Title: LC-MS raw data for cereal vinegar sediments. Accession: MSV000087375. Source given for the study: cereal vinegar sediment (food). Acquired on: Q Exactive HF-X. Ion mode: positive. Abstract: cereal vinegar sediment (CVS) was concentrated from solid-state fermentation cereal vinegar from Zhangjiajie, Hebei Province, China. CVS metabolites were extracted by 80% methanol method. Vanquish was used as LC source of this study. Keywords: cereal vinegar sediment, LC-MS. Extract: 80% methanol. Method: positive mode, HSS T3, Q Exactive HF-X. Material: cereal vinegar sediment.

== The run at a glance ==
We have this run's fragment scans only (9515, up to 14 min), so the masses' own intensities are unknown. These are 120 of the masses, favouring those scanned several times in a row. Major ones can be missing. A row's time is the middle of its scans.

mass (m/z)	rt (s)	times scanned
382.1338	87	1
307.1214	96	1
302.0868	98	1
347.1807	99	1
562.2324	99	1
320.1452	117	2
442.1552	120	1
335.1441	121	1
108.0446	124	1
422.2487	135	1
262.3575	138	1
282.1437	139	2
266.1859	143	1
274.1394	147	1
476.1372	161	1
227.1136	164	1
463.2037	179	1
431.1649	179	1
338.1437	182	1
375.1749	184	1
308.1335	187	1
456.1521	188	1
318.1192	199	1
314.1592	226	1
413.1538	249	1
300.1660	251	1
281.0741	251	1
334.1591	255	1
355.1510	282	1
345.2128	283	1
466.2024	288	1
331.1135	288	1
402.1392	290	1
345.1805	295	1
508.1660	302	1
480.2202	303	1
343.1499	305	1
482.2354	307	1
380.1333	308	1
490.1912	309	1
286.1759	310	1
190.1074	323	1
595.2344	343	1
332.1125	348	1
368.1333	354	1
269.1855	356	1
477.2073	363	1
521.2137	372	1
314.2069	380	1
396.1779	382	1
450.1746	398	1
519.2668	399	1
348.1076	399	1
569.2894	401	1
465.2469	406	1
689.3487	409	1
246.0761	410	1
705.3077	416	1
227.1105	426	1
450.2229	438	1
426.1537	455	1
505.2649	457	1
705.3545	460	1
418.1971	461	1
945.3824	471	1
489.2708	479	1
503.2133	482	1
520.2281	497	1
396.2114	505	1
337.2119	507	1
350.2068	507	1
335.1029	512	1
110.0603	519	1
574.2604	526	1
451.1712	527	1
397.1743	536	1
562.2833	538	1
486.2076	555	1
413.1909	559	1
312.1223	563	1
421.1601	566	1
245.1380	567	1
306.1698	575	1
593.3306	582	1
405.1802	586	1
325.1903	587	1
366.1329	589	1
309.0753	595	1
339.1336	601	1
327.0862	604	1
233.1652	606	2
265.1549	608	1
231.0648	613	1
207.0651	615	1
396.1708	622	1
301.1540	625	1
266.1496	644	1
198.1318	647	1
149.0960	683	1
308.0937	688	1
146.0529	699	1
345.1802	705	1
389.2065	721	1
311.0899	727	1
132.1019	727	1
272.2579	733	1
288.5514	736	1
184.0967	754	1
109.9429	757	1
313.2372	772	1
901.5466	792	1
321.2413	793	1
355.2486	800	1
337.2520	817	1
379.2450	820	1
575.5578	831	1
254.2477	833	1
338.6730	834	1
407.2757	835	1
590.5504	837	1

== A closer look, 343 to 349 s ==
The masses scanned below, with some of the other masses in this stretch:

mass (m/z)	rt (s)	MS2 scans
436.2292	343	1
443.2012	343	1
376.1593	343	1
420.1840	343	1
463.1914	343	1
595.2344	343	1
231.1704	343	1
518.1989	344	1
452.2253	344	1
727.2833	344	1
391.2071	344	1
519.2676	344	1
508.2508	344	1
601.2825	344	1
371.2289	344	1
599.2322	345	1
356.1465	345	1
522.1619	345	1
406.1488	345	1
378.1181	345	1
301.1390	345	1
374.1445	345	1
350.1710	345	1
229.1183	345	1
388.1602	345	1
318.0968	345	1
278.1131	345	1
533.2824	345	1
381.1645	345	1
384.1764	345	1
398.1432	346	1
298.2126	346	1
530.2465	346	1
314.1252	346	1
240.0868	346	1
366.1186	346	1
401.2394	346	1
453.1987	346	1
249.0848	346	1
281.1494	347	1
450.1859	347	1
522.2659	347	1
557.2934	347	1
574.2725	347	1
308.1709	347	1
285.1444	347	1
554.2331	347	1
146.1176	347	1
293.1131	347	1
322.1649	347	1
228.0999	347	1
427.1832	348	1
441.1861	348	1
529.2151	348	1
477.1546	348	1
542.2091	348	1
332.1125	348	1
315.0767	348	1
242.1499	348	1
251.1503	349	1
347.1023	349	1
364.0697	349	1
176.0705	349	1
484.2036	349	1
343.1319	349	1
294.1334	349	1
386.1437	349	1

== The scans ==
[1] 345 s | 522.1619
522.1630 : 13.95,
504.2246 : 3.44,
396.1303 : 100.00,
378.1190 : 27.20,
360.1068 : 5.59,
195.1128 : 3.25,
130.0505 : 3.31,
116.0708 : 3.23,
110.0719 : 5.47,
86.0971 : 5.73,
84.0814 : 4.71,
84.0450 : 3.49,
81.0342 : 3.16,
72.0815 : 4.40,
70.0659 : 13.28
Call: Fragments with one fitting formula: 110.0719 C5H8N3+, 86.0971 C5H12N+, 70.0659 C4H8N+. No confident formula. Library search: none.

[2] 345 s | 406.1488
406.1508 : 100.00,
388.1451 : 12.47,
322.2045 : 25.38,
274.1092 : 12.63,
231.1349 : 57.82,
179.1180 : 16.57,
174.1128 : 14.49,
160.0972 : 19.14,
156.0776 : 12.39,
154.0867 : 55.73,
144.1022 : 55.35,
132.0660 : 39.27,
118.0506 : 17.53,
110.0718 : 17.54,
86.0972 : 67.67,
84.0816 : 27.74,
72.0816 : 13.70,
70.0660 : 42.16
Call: Losses from the precursor: C5H8O4 to 274.1092. Fragments with one fitting formula: 160.0972 C7H14NO3+, 156.0776 C6H10N3O2+, 154.0867 C8H12NO2+, 144.1022 C7H14NO2+, 132.0660 C5H10NO3+, 118.0506 C4H8NO3+, 110.0718 C5H8N3+, 86.0972 C5H12N+, 84.0816 C5H10N+, 72.0816 C4H10N+, 70.0660 C4H8N+. Often a marker: 110.0718 (histidine immonium), 86.0972 (leucine or isoleucine immonium), 84.0816 (lysine or pipecolate immonium); isomers are possible. No confident formula. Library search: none.

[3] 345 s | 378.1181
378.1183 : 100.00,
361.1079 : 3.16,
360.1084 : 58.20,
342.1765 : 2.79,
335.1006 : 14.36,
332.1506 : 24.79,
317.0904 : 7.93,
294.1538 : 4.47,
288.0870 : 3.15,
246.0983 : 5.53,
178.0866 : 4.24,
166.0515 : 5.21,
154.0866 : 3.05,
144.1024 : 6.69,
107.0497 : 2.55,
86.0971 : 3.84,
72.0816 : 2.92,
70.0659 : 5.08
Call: Best ion formula, uncertain: C18H20NO8+. (p = 0.72).
Peaks: 70.0659 = C4H8N+; 72.0816 = C4H10N+; 86.0971 = C5H12N+; 107.0497 = C7H7O+; 144.1024 = C7H14NO2+; 154.0866 = C8H12NO2+; 166.0515 = C8H8NO3+; 178.0866 = C10H12NO2+; 246.0983 = C10H16NO6+ loss of C8H4O2; 288.0870 = C15H14NO5+ loss of C3H6O3; 317.0904 = C16H15NO6+•; 335.1006 = C16H17NO7+•; 360.1084 = C18H18NO7+ loss of H2O; 378.1183 = C18H20NO8+ (precursor)

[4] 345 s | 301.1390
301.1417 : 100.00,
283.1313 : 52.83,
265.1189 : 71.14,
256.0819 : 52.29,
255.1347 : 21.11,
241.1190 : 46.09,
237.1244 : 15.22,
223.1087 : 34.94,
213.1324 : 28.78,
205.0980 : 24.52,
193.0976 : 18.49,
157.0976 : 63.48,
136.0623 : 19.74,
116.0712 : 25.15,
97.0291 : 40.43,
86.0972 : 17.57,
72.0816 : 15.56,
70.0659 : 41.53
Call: Best ion formula, uncertain: C13H21N2O6+. (p = 0.84).
Peaks: 70.0659 = C4H8N+; 72.0816 = C4H10N+; 86.0972 = C5H12N+; 97.0291 = C5H5O2+; 116.0712 = C5H10NO2+ loss of C8H11NO4; 157.0976 = C7H13N2O2+ loss of C6H8O4; 193.0976 = C10H13N2O2+ loss of C3H8O4; 205.0980 = C11H13N2O2+; 223.1087 = C11H15N2O3+ loss of C2H6O3; 237.1244 = C12H17N2O3+ loss of CH2O2 + H2O; 241.1190 = C11H17N2O4+ loss of C2H4O2; 255.1347 = C12H19N2O4+ loss of CH2O2; 256.0819 = C11H14NO6+ loss of C2H7N; 265.1189 = C13H17N2O4+ loss of 2 H2O; 301.1417 = C13H21N2O6+ (precursor)

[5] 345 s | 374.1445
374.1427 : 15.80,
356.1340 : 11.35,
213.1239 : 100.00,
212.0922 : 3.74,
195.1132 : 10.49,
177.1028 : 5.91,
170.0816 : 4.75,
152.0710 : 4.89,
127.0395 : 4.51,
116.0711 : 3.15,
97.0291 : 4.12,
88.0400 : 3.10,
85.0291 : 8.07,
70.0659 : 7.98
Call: Fragments with one fitting formula: 85.0291 C4H5O2+, 70.0659 C4H8N+. Candidate ion formulas, none certain: C13H26N3NaO6P+ 0.14. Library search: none.

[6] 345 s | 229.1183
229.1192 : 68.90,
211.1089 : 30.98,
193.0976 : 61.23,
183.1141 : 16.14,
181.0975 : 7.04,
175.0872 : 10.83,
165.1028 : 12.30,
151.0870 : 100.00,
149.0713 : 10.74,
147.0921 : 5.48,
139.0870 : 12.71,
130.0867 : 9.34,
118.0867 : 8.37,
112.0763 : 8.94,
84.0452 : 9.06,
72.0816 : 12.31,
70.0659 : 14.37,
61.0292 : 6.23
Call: The ion is C10H17N2O4+. (p = 1.00).
Peaks: 61.0292 = C2H5O2+ loss of C8H12N2O2; 70.0659 = C4H8N+ loss of C6H9NO4; 72.0816 = C4H10N+ loss of C6H7NO4; 84.0452 = C4H6NO+ loss of C6H11NO3; 112.0763 = C6H10NO+ loss of C4H7NO3; 118.0867 = C5H12NO2+ loss of C5H5NO2; 130.0867 = C6H12NO2+ loss of C4H5NO2; 139.0870 = C7H11N2O+ loss of C3H6O3; 147.0921 = C9H11N2+; 149.0713 = C8H9N2O+; 151.0870 = C8H11N2O+ loss of C2H6O3; 165.1028 = C9H13N2O+ loss of CH2O2 + H2O; 175.0872 = C10H11N2O+ loss of 3 H2O; 181.0975 = C9H13N2O2+ loss of CH4O2; 183.1141 = C9H15N2O2+ loss of CH2O2; 193.0976 = C10H13N2O2+ loss of 2 H2O; 211.1089 = C10H15N2O3+ loss of H2O; 229.1192 = C10H17N2O4+ (precursor)

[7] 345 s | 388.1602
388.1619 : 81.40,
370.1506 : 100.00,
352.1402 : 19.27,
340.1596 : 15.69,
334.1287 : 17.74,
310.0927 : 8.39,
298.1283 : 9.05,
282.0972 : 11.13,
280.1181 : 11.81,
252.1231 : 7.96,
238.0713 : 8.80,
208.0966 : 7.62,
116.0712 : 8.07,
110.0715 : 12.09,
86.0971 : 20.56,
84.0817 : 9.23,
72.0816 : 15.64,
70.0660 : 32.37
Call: Best ion formula, uncertain: C17H26NO9+. (p = 0.84).
Peaks: 70.0660 = C4H8N+; 72.0816 = C4H10N+; 84.0817 = C5H10N+; 86.0971 = C5H12N+; 116.0712 = C5H10NO2+; 238.0713 = C11H12NO5+ loss of C6H14O4; 310.0927 = C14H16NO7+; 352.1402 = C17H22NO7+ loss of 2 H2O; 370.1506 = C17H24NO8+ loss of H2O; 388.1619 = C17H26NO9+ (precursor)

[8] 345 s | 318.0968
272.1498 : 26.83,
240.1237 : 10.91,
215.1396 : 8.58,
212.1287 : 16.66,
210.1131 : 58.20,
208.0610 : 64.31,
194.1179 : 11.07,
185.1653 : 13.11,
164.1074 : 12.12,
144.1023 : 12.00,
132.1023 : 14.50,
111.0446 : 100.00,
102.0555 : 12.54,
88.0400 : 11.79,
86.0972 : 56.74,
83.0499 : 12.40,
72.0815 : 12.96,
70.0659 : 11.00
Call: Candidate ion formulas, none certain: C16H16NO6+ 0.83. Top candidate: [M+H]+ of C16H15NO6. If C16H16NO6+: peaks explained: 208.0610 C10H10NO4+, 111.0446 C6H7O2+, 102.0555 C4H8NO2+, 88.0400 C3H6NO2+, 83.0499 C5H7O+, 72.0815 C4H10N+, 70.0659 C4H8N+. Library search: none.

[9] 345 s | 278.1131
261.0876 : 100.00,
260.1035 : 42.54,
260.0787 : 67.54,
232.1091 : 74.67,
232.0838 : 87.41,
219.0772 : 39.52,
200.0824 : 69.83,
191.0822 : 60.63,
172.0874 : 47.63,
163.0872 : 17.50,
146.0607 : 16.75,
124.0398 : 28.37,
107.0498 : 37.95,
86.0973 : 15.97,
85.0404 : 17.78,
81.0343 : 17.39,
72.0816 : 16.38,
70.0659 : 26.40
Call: Likely formula C13H15N3O4 ([M+H]+, ion C13H16N3O4+). (p = 0.85).
Peaks: 70.0659 = C4H8N+; 72.0816 = C4H10N+; 81.0343 = C5H5O+ loss of C8H11N3O3; 85.0404 = C3H5N2O+ loss of C10H11NO3; 86.0973 = C5H12N+ loss of C8H4N2O4; 107.0498 = C7H7O+ loss of C6H9N3O3; 124.0398 = C6H6NO2+ loss of C7H10N2O2; 146.0607 = C9H8NO+ loss of C4H8N2O3; 163.0872 = C9H11N2O+ loss of C4H5NO3; 172.0874 = C10H10N3+ loss of C3H6O4; 191.0822 = C10H11N2O2+ loss of C3H5NO2; 200.0824 = C11H10N3O+ loss of C2H6O3; 219.0772 = C11H11N2O3+ loss of C2H5NO; 232.1091 = C12H14N3O2+ loss of CH2O2; 260.1035 = C13H14N3O3+ loss of H2O; 261.0876 = C13H13N2O4+ loss of NH3

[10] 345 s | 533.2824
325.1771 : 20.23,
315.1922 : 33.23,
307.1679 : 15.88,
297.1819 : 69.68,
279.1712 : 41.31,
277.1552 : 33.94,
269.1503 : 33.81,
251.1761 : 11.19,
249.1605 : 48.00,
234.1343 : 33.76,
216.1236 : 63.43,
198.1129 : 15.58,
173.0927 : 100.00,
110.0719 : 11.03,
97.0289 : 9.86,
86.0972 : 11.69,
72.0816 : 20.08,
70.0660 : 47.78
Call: Fragments with one fitting formula: 173.0927 C7H13N2O3+, 110.0719 C5H8N3+, 97.0289 C5H5O2+, 86.0972 C5H12N+, 72.0816 C4H10N+, 70.0660 C4H8N+. Often a marker: 70.0660 (proline immonium); isomers are possible. No confident formula. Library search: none.

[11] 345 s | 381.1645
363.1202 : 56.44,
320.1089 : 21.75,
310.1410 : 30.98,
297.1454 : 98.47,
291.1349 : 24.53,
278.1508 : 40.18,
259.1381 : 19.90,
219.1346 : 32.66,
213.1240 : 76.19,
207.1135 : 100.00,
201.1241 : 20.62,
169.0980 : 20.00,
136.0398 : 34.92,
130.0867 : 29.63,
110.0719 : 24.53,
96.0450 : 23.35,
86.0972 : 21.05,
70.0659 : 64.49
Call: Fragments with one fitting formula: 169.0980 C8H13N2O2+, 130.0867 C6H12NO2+, 110.0719 C5H8N3+, 96.0450 C5H6NO+, 86.0972 C5H12N+, 70.0659 C4H8N+. Often a marker: 110.0719 (histidine immonium), 86.0972 (leucine or isoleucine immonium), 70.0659 (proline immonium); isomers are possible. No confident formula. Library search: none.

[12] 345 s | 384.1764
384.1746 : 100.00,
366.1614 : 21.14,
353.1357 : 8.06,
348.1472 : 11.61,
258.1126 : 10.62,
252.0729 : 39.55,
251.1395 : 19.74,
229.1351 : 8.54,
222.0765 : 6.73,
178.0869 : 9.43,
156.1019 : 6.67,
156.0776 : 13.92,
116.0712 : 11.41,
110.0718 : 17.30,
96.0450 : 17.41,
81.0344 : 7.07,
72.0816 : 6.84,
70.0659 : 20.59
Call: Losses from the precursor: CH5N to 353.1357. Fragments with one fitting formula: 156.0776 C6H10N3O2+, 116.0712 C5H10NO2+, 110.0718 C5H8N3+, 96.0450 C5H6NO+, 81.0344 C5H5O+, 72.0816 C4H10N+, 70.0659 C4H8N+. Often a marker: 110.0718 (histidine immonium), 70.0659 (proline immonium); isomers are possible. No confident formula. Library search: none.

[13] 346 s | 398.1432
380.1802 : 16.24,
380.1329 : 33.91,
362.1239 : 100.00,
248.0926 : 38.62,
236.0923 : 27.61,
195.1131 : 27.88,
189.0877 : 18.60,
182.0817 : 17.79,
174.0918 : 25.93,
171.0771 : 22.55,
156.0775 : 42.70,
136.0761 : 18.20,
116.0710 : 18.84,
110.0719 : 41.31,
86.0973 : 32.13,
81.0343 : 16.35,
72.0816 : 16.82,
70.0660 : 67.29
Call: Losses from the precursor: 2 H2O to 362.1239, C6H10O5 to 236.0923. Candidate ion formulas, none certain: C12H25N5O8P+ 0.71; C17H21N5NaO5+ 0.10. Top candidate: [M+H]+ of C12H24N5O8P. If C12H25N5O8P+: fragments: 362.1239 C12H21N5O6P+, 248.0926 C7H15N5O3P+, 236.0923 C6H15N5O3P+, 195.1131 C10H15N2O2+, 189.0877 C7H13N2O4+, 171.0771 C7H11N2O3+, 156.0775 C6H10N3O2+, 116.0710 C5H10NO2+, 110.0719 C5H8N3+, 86.0973 C5H12N+, 81.0343 C5H5O+, 72.0816 C4H10N+, 70.0660 C4H8N+. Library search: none.

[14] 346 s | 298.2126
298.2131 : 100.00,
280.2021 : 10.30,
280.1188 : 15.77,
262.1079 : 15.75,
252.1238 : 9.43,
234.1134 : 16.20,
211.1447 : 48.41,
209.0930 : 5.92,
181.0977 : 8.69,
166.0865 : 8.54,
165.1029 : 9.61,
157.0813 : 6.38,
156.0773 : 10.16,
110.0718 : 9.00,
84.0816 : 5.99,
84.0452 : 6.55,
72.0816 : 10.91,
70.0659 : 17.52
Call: Fragments with one fitting formula: 165.1029 C9H13N2O+, 156.0773 C6H10N3O2+, 110.0718 C5H8N3+, 84.0816 C5H10N+, 84.0452 C4H6NO+, 72.0816 C4H10N+, 70.0659 C4H8N+. Often a marker: 110.0718 (histidine immonium), 70.0659 (proline immonium); isomers are possible. No confident formula. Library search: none.

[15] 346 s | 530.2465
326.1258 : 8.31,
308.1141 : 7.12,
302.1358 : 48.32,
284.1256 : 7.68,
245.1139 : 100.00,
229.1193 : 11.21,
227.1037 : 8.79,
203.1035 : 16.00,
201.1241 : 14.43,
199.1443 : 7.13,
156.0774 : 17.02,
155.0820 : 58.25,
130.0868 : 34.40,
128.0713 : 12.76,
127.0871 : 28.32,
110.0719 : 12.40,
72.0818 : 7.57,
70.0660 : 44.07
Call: Candidate ion formulas, none certain: C20H41N3O11P+ 0.68. Top candidate: [M+H]+ of C20H40N3O11P. If C20H41N3O11P+: fragments: 302.1358 C12H20N3O6+, 284.1256 C12H18N3O5+, 245.1139 C10H17N2O5+, 229.1193 C10H17N2O4+, 227.1037 C10H15N2O4+, 203.1035 C8H15N2O4+, 201.1241 C9H17N2O3+, 199.1443 C10H19N2O2+, 156.0774 C6H10N3O2+, 155.0820 C7H11N2O2+, 130.0868 C6H12NO2+, 128.0713 C6H10NO2+, 127.0871 C6H11N2O+, 110.0719 C5H8N3+, 72.0818 C4H10N+, 70.0660 C4H8N+. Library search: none.

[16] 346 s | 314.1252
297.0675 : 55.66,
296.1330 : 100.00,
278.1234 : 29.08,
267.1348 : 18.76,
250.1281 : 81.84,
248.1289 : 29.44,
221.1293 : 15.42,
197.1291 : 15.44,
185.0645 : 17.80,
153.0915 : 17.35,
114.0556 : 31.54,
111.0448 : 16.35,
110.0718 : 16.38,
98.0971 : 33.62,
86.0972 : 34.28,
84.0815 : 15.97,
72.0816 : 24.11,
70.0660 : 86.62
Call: Fragments with one fitting formula: 114.0556 C5H8NO2+, 111.0448 C6H7O2+, 110.0718 C5H8N3+, 98.0971 C6H12N+, 86.0972 C5H12N+, 84.0815 C5H10N+, 72.0816 C4H10N+, 70.0660 C4H8N+. Often a marker: 110.0718 (histidine immonium), 86.0972 (leucine or isoleucine immonium), 84.0815 (lysine or pipecolate immonium); isomers are possible. No confident formula. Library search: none.

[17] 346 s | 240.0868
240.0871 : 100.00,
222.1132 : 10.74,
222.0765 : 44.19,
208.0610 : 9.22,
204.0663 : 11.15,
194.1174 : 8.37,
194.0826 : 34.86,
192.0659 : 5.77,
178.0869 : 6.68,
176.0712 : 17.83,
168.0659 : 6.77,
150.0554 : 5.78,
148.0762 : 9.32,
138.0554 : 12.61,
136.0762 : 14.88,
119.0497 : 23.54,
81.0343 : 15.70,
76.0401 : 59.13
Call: Likely formula C11H13NO5 ([M+H]+, ion C11H14NO5+). (p = 0.86).
Peaks: 76.0401 = C2H6NO2+ loss of C9H8O3; 81.0343 = C5H5O+ loss of C6H9NO4; 119.0497 = C8H7O+ loss of C3H7NO4; 136.0762 = C8H10NO+ loss of C3H4O4; 138.0554 = C7H8NO2+ loss of C4H6O3; 148.0762 = C9H10NO+ loss of C2H4O4; 150.0554 = C8H8NO2+ loss of C3H6O3; 168.0659 = C8H10NO3+ loss of C3H4O2; 176.0712 = C10H10NO2+ loss of CH2O2 + H2O; 178.0869 = C10H12NO2+ loss of CH2O3; 192.0659 = C10H10NO3+ loss of CH4O2; 194.0826 = C10H12NO3+ loss of CH2O2; 204.0663 = C11H10NO3+ loss of 2 H2O; 208.0610 = C10H10NO4+ loss of CH4O; 222.0765 = C11H12NO4+ loss of H2O; 240.0871 = C11H14NO5+ (precursor)

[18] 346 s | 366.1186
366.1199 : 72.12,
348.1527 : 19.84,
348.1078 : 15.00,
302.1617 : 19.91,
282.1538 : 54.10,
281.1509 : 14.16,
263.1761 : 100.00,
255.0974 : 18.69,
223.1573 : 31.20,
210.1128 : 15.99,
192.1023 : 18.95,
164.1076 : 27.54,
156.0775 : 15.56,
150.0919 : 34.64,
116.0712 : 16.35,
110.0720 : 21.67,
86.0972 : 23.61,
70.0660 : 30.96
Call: Fragments with one fitting formula: 164.1076 C10H14NO+, 156.0775 C6H10N3O2+, 150.0919 C9H12NO+, 116.0712 C5H10NO2+, 110.0720 C5H8N3+, 86.0972 C5H12N+, 70.0660 C4H8N+. Often a marker: 110.0720 (histidine immonium), 86.0972 (leucine or isoleucine immonium), 70.0660 (proline immonium); isomers are possible. No confident formula. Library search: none.

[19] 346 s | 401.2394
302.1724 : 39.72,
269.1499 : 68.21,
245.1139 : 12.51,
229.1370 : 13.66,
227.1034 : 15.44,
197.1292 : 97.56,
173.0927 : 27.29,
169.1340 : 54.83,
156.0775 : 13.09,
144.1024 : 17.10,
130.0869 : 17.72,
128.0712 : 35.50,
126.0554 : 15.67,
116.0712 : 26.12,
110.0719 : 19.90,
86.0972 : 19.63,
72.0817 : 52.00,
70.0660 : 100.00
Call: Best ion formula, uncertain: C18H33N4O6+. (p = 0.65).
Peaks: 70.0660 = C4H8N+; 72.0817 = C4H10N+; 86.0972 = C5H12N+; 110.0719 = C5H8N3+; 116.0712 = C5H10NO2+; 126.0554 = C6H8NO2+; 128.0712 = C6H10NO2+; 130.0869 = C6H12NO2+; 144.1024 = C7H14NO2+; 156.0775 = C6H10N3O2+; 169.1340 = C9H17N2O+; 173.0927 = C7H13N2O3+; 197.1292 = C10H17N2O2+; 227.1034 = C10H15N2O4+ loss of C8H18N2O2; 245.1139 = C10H17N2O5+ loss of C8H16N2O; 269.1499 = C13H21N2O4+ loss of C5H12N2O2; 302.1724 = C13H24N3O5+ loss of C5H9NO

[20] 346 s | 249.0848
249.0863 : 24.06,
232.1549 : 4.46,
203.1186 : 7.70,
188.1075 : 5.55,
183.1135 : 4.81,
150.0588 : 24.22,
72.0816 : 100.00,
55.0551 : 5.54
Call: Fragments with one fitting formula: 72.0816 C4H10N+, 55.0551 C4H7+. No confident formula. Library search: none.

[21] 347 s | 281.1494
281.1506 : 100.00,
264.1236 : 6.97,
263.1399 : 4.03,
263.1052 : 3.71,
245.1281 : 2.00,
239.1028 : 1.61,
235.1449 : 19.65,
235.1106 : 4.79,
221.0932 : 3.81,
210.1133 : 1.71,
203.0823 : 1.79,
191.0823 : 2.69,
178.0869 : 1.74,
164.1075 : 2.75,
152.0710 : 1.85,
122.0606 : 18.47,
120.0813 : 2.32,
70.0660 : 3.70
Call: The ion is C14H21N2O4+. (p = 0.99). Likely class: Carboxylic acids and derivatives.
Peaks: 70.0660 = C4H8N+; 120.0813 = C8H10N+ loss of C6H11NO4; 122.0606 = C7H8NO+ loss of C7H13NO3; 152.0710 = C8H10NO2+ loss of C6H11NO2; 164.1075 = C10H14NO+ loss of C4H7NO3; 178.0869 = C10H12NO2+ loss of C4H9NO2; 191.0823 = C10H11N2O2+ loss of C4H10O2; 203.0823 = C11H11N2O2+; 210.1133 = C11H16NO3+ loss of C3H5NO; 221.0932 = C11H13N2O3+ loss of C3H8O; 235.1449 = C13H19N2O2+ loss of CH2O2; 239.1028 = C11H15N2O4+ loss of C3H6; 263.1399 = C14H19N2O3+ loss of H2O; 264.1236 = C14H18NO4+ loss of NH3; 281.1506 = C14H21N2O4+ (precursor)

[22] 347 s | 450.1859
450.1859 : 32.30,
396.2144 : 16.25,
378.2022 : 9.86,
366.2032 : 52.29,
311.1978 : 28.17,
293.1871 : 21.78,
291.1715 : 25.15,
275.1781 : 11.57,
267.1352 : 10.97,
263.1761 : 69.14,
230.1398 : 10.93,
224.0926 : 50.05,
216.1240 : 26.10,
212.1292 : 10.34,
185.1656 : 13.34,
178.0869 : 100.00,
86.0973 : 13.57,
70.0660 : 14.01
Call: Best ion formula, uncertain: C19H29N3NaO8+. This ion alone may not settle the call. (p = 0.58).
Peaks: 70.0660 = C4H8N+; 86.0973 = C5H12N+; 178.0869 = C10H12NO2+; 185.1656 = C10H21N2O+; 212.1292 = C11H18NO3+; 216.1240 = C10H18NO4+; 224.0926 = C11H14NO4+; 230.1398 = C11H20NO4+; 263.1761 = C15H23N2O2+ loss of C4H6NNaO6; 267.1352 = C13H19N2O4+ loss of C6H10NNaO4; 291.1715 = C16H23N2O3+ loss of C3H6NNaO5; 293.1871 = C16H25N2O3+ loss of C3H4NNaO5; 311.1978 = C16H27N2O4+ loss of C3H2NNaO4; 366.2032 = C18H28N3O5+ loss of CHNaO3; 378.2022 = C17H29N3NaO5+ loss of C2O3; 450.1859 = C19H29N3NaO8+ (precursor)

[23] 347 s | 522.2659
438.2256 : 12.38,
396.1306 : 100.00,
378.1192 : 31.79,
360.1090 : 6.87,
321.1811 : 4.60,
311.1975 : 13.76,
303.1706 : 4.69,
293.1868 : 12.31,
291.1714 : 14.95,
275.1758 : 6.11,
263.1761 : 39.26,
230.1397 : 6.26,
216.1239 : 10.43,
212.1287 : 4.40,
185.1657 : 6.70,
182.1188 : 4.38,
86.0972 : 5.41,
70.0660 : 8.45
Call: Fragments with one fitting formula: 86.0972 C5H12N+, 70.0660 C4H8N+. No confident formula. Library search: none.

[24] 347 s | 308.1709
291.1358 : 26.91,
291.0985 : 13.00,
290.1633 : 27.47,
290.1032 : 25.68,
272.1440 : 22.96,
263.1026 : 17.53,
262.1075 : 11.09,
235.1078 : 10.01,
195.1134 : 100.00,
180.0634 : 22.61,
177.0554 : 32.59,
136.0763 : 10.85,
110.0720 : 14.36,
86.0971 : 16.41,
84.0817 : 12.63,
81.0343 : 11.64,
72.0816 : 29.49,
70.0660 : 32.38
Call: Candidate ion formulas, none certain: C14H22N5O3+ 0.53. Top candidate: [M+H]+ of C14H21N5O3. If C14H22N5O3+: assigned product ions: 290.1633 C14H20N5O2+, 195.1134 C10H15N2O2+, 177.0554 C10H9O3+, 136.0763 C8H10NO+, 110.0720 C5H8N3+, 86.0971 C5H12N+, 84.0817 C5H10N+, 81.0343 C5H5O+, 72.0816 C4H10N+, 70.0660 C4H8N+. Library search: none.

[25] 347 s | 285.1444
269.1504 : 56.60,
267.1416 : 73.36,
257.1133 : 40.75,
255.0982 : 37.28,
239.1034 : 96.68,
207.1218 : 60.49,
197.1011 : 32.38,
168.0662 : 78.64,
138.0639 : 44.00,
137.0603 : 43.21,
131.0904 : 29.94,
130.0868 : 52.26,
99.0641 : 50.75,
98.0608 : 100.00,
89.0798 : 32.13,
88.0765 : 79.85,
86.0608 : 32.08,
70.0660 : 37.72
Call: Losses from the precursor: C2H6O to 239.1034. Candidate ion formulas, none certain: C13H21N2O5+ 0.85. Top candidate: [M+H]+ of C13H20N2O5. If C13H21N2O5+: assigned ions: 255.0982 C11H15N2O5+, 239.1034 C11H15N2O4+, 168.0662 C8H10NO3+, 137.0603 C8H9O2+, 130.0868 C6H12NO2+, 98.0608 C5H8NO+, 88.0765 C4H10NO+, 86.0608 C4H8NO+, 70.0660 C4H8N+. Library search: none.

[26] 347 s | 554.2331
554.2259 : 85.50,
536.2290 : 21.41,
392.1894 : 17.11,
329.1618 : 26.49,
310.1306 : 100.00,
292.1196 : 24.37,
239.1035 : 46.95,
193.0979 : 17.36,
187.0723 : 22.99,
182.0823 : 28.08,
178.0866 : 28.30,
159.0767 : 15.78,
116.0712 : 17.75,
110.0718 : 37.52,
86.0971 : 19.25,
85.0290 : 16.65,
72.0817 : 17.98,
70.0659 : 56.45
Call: Fragments with one fitting formula: 159.0767 C6H11N2O3+, 116.0712 C5H10NO2+, 110.0718 C5H8N3+, 86.0971 C5H12N+, 85.0290 C4H5O2+, 72.0817 C4H10N+, 70.0659 C4H8N+. Often a marker: 110.0718 (histidine immonium), 86.0971 (leucine or isoleucine immonium), 70.0659 (proline immonium); isomers are possible. No confident formula. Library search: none.

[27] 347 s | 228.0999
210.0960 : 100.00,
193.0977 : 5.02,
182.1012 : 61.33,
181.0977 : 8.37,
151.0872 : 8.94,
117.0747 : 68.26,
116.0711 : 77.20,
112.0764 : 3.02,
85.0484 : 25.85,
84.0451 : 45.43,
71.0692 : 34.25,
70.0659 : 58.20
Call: Fragments with one fitting formula: 151.0872 C8H11N2O+, 116.0711 C5H10NO2+, 84.0451 C4H6NO+, 70.0659 C4H8N+. Often a marker: 84.0451 (glutamate or glutamine fragment), 70.0659 (proline immonium); isomers are possible. No confident formula. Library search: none.

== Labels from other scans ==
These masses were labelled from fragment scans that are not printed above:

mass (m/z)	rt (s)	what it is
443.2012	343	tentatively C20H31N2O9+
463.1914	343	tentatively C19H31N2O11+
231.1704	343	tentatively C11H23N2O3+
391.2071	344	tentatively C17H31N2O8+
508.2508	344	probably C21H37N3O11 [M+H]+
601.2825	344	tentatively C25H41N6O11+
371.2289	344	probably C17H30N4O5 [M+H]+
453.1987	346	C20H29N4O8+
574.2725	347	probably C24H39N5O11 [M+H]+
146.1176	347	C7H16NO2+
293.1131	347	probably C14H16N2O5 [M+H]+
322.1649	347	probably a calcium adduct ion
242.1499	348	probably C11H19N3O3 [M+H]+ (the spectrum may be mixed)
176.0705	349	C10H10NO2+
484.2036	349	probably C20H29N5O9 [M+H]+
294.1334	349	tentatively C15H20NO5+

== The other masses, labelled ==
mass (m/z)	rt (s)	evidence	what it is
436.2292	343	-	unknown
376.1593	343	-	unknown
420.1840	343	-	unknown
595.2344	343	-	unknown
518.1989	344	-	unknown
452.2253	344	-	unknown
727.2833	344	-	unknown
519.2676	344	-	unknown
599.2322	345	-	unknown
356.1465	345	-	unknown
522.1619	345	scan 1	unknown
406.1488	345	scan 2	unknown
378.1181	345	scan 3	tentatively C18H20NO8+
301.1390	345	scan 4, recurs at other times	tentatively C13H21N2O6+ (perhaps background, or a peak's tail)
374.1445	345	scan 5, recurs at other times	unknown (perhaps background, or a peak's tail)
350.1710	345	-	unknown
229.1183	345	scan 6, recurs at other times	C10H17N2O4+ (perhaps background, or a peak's tail)
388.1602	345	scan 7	tentatively C17H26NO9+
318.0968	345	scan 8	unknown
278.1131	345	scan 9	probably C13H15N3O4 [M+H]+
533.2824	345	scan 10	unknown
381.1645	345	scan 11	unknown
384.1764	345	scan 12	unknown
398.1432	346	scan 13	unknown
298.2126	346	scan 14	unknown
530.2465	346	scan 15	unknown
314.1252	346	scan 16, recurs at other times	unknown (perhaps background, or a peak's tail)
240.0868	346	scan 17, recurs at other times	probably C11H13NO5 [M+H]+ (perhaps background, or a peak's tail)
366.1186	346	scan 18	unknown
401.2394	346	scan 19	tentatively C18H33N4O6+
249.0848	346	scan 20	unknown
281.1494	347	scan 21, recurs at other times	C14H21N2O4+ (perhaps background, or a peak's tail)
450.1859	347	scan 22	tentatively C19H29N3NaO8+
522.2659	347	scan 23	unknown
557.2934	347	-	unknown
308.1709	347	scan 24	unknown
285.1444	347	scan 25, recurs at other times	unknown (perhaps background, or a peak's tail)
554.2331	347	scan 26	unknown
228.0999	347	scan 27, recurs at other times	unknown (perhaps background, or a peak's tail)
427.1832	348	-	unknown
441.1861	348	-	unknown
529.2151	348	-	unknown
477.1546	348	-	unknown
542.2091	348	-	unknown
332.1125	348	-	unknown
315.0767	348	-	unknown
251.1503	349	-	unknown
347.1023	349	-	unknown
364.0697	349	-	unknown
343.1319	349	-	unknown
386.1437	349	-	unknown